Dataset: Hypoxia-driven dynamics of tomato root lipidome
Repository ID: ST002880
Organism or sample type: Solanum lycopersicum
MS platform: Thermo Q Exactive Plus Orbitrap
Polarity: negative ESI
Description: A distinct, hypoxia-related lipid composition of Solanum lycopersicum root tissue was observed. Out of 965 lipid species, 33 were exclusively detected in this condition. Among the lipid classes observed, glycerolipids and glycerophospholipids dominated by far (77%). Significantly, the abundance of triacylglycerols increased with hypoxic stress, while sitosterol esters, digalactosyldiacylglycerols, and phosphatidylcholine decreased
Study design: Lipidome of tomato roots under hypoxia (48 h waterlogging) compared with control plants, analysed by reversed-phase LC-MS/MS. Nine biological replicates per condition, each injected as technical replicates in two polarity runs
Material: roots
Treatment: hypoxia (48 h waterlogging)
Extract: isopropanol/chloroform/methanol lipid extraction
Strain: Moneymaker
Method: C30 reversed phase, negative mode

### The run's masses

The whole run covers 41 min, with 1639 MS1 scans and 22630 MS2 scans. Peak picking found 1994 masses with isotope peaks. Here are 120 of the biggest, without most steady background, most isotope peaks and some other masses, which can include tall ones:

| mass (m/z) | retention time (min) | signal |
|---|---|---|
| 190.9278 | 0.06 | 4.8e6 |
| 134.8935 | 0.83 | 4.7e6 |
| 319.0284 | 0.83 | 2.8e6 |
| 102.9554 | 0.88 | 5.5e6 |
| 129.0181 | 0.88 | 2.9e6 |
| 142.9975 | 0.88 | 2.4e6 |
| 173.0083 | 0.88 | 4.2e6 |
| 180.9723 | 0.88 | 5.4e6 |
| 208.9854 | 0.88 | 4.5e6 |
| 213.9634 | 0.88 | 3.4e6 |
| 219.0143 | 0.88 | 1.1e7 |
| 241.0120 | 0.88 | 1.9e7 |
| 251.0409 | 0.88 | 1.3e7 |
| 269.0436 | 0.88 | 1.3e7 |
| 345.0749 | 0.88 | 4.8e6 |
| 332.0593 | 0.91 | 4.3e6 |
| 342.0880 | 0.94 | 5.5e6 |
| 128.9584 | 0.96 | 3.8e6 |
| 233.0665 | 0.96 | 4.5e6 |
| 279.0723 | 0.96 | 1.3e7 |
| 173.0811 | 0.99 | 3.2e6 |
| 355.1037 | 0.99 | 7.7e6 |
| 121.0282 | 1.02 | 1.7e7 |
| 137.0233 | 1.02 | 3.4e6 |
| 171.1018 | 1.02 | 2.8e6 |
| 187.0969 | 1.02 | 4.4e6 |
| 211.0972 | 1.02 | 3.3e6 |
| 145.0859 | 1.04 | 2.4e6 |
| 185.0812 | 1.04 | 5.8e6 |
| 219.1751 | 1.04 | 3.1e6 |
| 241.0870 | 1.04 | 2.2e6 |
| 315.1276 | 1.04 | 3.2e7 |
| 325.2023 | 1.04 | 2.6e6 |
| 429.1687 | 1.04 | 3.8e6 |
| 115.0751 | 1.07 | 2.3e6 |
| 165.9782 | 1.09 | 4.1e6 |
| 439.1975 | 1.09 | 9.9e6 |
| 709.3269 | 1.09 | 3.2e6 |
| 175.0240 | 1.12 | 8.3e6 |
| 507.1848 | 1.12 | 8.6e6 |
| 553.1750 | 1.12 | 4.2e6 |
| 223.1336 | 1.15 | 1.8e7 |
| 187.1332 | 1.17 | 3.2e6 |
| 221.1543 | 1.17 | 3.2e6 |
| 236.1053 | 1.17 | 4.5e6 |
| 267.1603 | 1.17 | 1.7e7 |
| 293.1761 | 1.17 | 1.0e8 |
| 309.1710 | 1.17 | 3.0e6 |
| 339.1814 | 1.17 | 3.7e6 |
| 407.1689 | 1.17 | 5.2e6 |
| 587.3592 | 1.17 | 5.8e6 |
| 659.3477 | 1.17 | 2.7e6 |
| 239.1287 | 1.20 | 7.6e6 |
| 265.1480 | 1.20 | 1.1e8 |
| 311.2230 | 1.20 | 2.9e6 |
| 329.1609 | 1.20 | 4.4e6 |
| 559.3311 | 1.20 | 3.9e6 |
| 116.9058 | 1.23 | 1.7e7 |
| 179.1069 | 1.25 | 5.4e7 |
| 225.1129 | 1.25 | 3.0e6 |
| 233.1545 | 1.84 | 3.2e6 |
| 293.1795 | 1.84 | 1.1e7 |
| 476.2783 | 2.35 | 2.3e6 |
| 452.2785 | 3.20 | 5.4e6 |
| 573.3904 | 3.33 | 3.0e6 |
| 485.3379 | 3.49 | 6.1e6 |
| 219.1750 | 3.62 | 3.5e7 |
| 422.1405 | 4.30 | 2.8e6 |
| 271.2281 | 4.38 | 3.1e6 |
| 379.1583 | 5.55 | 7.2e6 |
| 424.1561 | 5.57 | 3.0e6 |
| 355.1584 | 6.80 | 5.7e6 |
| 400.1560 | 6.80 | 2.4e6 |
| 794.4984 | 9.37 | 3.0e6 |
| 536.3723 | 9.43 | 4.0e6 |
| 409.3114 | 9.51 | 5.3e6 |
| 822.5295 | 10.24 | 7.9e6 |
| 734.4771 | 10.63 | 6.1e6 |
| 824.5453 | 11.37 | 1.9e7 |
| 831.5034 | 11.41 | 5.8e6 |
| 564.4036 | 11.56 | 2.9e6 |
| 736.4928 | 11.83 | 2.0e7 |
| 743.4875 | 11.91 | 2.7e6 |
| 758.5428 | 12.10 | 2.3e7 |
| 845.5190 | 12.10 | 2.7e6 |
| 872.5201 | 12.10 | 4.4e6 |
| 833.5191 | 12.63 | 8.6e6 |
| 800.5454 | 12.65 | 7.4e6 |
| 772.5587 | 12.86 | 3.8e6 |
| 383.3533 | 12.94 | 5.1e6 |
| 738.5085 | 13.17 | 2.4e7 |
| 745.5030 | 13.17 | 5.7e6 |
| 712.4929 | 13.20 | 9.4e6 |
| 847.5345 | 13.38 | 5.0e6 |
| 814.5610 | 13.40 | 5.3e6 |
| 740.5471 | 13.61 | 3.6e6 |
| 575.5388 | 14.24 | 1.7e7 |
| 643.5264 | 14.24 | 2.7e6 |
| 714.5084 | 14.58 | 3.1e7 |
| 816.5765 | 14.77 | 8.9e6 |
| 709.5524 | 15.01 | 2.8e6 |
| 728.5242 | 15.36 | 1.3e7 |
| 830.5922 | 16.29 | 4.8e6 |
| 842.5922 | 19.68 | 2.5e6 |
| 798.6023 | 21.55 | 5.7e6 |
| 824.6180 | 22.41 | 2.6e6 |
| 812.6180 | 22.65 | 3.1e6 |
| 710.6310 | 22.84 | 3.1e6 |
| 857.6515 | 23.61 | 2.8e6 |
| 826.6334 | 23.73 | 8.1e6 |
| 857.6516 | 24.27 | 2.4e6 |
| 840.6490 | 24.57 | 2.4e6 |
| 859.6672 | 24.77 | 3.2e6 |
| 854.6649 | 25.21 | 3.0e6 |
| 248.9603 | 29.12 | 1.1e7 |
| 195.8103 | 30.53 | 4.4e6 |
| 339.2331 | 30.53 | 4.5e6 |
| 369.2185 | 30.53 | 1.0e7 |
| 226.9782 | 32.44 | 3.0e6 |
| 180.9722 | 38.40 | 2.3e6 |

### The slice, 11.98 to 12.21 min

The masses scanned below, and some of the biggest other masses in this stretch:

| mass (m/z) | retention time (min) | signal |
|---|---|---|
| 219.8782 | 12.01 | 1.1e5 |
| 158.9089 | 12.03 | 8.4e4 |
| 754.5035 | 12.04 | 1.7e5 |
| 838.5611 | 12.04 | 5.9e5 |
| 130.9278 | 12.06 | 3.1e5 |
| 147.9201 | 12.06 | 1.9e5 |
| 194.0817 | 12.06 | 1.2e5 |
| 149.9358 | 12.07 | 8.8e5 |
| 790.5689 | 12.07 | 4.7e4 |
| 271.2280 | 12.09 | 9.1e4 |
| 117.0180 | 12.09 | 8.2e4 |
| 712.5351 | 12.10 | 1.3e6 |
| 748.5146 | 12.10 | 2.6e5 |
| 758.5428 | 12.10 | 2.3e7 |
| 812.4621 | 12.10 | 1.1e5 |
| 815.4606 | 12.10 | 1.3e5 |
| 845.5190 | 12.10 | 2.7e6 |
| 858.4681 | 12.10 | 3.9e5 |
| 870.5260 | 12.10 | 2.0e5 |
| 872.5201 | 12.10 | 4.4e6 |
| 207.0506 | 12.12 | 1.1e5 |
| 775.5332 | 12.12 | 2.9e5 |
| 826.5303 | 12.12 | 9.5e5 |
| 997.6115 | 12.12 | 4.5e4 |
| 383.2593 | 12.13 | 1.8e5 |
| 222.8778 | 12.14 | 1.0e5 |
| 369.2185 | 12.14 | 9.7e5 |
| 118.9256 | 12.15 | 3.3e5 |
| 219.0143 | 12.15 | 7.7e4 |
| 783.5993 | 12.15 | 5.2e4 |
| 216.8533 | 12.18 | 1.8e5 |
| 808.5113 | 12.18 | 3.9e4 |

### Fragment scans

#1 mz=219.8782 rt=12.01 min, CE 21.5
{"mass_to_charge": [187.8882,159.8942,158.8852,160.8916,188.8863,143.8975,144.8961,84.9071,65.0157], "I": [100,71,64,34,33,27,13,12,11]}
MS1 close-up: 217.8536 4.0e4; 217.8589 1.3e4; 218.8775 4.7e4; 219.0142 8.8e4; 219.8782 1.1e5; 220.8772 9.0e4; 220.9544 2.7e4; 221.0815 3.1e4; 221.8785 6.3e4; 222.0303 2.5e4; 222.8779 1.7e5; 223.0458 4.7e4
Reads as inorganic or metal-containing ion.

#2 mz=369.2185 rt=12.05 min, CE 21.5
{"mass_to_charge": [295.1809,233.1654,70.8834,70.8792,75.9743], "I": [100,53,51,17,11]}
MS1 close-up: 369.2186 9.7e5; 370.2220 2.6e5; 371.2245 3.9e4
Tentative composition C22H29N2O3-. A better scan would help confirm this.
Fragment ions:
m/z 233.1654 C14H21N2O- (loss of C8H8O2)
m/z 295.1809 C19H23N2O- (loss of C3H6O2)

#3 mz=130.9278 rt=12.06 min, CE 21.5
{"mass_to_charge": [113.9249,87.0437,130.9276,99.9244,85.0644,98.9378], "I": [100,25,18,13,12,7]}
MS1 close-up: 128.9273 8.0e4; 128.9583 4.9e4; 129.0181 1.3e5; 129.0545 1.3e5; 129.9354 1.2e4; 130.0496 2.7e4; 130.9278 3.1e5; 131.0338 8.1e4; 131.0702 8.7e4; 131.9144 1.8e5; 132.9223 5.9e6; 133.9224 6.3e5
Reads as inorganic or metal-containing ion.

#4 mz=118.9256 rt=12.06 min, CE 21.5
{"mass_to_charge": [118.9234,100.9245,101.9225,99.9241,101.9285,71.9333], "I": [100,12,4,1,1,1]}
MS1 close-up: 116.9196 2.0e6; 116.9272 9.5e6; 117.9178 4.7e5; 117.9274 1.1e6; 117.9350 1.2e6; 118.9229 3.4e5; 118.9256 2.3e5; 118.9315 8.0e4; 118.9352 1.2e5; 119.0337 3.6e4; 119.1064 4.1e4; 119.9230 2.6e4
Reads as inorganic or metal-containing ion. The spectrum may be mixed.

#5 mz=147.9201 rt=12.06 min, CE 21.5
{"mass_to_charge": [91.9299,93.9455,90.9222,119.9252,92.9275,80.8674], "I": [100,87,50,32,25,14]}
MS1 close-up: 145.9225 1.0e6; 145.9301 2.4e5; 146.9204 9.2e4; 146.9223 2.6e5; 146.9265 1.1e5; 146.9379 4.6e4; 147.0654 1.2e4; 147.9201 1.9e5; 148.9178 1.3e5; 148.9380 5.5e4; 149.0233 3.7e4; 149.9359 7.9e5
Reads as inorganic or metal-containing ion.

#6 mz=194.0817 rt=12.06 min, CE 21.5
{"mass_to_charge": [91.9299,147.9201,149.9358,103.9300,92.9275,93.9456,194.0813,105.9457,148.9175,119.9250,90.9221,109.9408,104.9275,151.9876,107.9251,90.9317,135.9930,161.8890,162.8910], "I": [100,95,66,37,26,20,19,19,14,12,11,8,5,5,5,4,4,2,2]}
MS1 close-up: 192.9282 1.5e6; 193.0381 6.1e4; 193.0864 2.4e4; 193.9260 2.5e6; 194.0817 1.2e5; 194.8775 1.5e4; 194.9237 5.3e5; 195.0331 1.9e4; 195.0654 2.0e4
Reads as inorganic or metal-containing ion. The spectrum may be mixed.

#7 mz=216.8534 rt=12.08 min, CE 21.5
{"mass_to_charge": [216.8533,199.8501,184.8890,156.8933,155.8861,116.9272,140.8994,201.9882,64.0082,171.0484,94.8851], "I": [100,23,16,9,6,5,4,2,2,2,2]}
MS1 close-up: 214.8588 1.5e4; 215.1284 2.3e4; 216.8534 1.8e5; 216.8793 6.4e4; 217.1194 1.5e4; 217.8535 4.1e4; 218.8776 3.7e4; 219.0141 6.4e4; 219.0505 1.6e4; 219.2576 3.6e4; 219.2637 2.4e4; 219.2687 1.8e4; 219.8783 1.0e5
Reads as inorganic or metal-containing ion.

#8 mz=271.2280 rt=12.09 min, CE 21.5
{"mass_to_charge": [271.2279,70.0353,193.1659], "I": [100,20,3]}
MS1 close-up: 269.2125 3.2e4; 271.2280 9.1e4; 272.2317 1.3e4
Tentative composition C16H31O3-. A better scan would help confirm this.

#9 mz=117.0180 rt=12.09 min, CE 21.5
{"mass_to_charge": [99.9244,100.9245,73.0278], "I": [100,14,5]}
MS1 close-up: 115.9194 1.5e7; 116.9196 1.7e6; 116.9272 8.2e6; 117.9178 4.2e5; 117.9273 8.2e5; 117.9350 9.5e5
Reads as inorganic or metal-containing ion. The spectrum may be mixed.

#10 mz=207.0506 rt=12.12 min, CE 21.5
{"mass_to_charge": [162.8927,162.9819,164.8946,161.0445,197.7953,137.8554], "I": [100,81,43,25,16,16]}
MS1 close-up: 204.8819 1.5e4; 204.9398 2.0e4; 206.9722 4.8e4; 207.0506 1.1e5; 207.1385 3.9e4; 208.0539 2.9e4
Reads as inorganic or metal-containing ion.

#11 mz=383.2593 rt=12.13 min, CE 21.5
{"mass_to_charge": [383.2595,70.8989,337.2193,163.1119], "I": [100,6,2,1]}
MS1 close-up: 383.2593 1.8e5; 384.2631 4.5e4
The ion is C25H35O3-. A better scan would help confirm this.

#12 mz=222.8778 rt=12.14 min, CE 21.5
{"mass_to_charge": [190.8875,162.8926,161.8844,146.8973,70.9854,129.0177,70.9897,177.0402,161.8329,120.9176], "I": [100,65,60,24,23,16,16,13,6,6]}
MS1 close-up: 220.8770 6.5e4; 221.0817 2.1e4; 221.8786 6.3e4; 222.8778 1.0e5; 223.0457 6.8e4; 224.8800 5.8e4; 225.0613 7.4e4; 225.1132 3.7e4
Reads as inorganic or metal-containing ion.

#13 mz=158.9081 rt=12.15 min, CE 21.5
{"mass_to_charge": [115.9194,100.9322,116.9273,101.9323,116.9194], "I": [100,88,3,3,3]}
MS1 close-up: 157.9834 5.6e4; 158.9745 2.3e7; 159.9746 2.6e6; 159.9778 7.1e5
Reads as inorganic or metal-containing ion. The spectrum may be mixed.

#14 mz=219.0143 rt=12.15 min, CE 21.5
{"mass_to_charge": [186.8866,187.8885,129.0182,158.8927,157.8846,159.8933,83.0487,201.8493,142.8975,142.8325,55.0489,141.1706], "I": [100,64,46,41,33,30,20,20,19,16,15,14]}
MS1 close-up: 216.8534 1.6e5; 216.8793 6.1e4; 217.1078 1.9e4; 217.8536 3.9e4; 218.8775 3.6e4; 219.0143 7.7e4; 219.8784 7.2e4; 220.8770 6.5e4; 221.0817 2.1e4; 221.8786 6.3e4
Reads as inorganic or metal-containing ion.

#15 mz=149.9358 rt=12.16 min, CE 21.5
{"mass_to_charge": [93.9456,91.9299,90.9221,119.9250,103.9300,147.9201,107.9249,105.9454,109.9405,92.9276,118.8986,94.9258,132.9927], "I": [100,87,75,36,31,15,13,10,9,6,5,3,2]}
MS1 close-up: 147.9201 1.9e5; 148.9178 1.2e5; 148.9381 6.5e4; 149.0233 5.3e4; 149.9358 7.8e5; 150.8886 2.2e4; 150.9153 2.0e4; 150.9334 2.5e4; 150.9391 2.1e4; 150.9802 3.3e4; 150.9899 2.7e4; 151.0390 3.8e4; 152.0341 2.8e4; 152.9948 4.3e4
Reads as inorganic or metal-containing ion.

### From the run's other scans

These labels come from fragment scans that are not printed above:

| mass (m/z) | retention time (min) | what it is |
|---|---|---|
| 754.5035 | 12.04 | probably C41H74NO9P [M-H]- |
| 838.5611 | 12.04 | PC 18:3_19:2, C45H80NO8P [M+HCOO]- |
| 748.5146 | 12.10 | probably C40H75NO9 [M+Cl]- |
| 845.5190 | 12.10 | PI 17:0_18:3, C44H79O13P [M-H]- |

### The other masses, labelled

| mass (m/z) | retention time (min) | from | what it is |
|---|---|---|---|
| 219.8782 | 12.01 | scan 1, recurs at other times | probably an inorganic or metal-containing ion (perhaps background, or a peak's tail) |
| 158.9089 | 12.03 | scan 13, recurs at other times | probably an inorganic or metal-containing ion (perhaps background, or a peak's tail) |
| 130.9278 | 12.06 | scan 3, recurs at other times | probably an inorganic or metal-containing ion (perhaps background, or a peak's tail) |
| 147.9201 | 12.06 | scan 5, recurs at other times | probably an inorganic or metal-containing ion (perhaps background, or a peak's tail) |
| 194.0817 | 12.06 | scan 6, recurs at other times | probably an inorganic or metal-containing ion (perhaps background, or a peak's tail) |
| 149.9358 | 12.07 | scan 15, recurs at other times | probably an inorganic or metal-containing ion (perhaps background, or a peak's tail) |
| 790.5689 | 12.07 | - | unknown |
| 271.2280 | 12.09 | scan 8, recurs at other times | tentatively C16H31O3- (perhaps background, or a peak's tail) |
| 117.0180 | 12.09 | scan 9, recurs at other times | probably an inorganic or metal-containing ion (perhaps background, or a peak's tail) |
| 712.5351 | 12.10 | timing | probably [M-H]- of the molecule that gives 748.5146 (C40H75NO9) |
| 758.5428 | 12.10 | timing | probably [M+HCOO]- of the molecule that gives 748.5146 (C40H75NO9) |
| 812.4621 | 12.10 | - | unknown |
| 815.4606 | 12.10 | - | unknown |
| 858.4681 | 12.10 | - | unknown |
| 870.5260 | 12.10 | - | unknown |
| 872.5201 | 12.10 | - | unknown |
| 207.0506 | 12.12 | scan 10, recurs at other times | probably an inorganic or metal-containing ion (perhaps background, or a peak's tail) |
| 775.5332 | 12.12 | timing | probably [M+NO3]- of the molecule that gives 748.5146 (C40H75NO9) |
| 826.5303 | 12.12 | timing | probably [M+CF3COO]- of the molecule that gives 748.5146 (C40H75NO9) |
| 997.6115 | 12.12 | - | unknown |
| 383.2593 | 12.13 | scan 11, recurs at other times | probably C25H35O3- (perhaps background, or a peak's tail) |
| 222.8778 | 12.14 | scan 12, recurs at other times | probably an inorganic or metal-containing ion (perhaps background, or a peak's tail) |
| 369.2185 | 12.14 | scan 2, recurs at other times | tentatively C22H29N2O3- (perhaps background, or a peak's tail) |
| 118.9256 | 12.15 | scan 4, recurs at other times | probably an inorganic or metal-containing ion (perhaps background, or a peak's tail) |
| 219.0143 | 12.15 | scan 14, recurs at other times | probably an inorganic or metal-containing ion (perhaps background, or a peak's tail) |
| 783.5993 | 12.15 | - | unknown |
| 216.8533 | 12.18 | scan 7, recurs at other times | probably an inorganic or metal-containing ion (perhaps background, or a peak's tail) |
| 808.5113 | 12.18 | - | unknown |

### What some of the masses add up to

- At 12.10 min, 5 masses probably come from one molecule, C40H75NO9: 748.5146 [M+Cl]-, 712.5351 [M-H]-, 758.5428 [M+HCOO]-, 775.5332 [M+NO3]- and 826.5303 [M+CF3COO]-.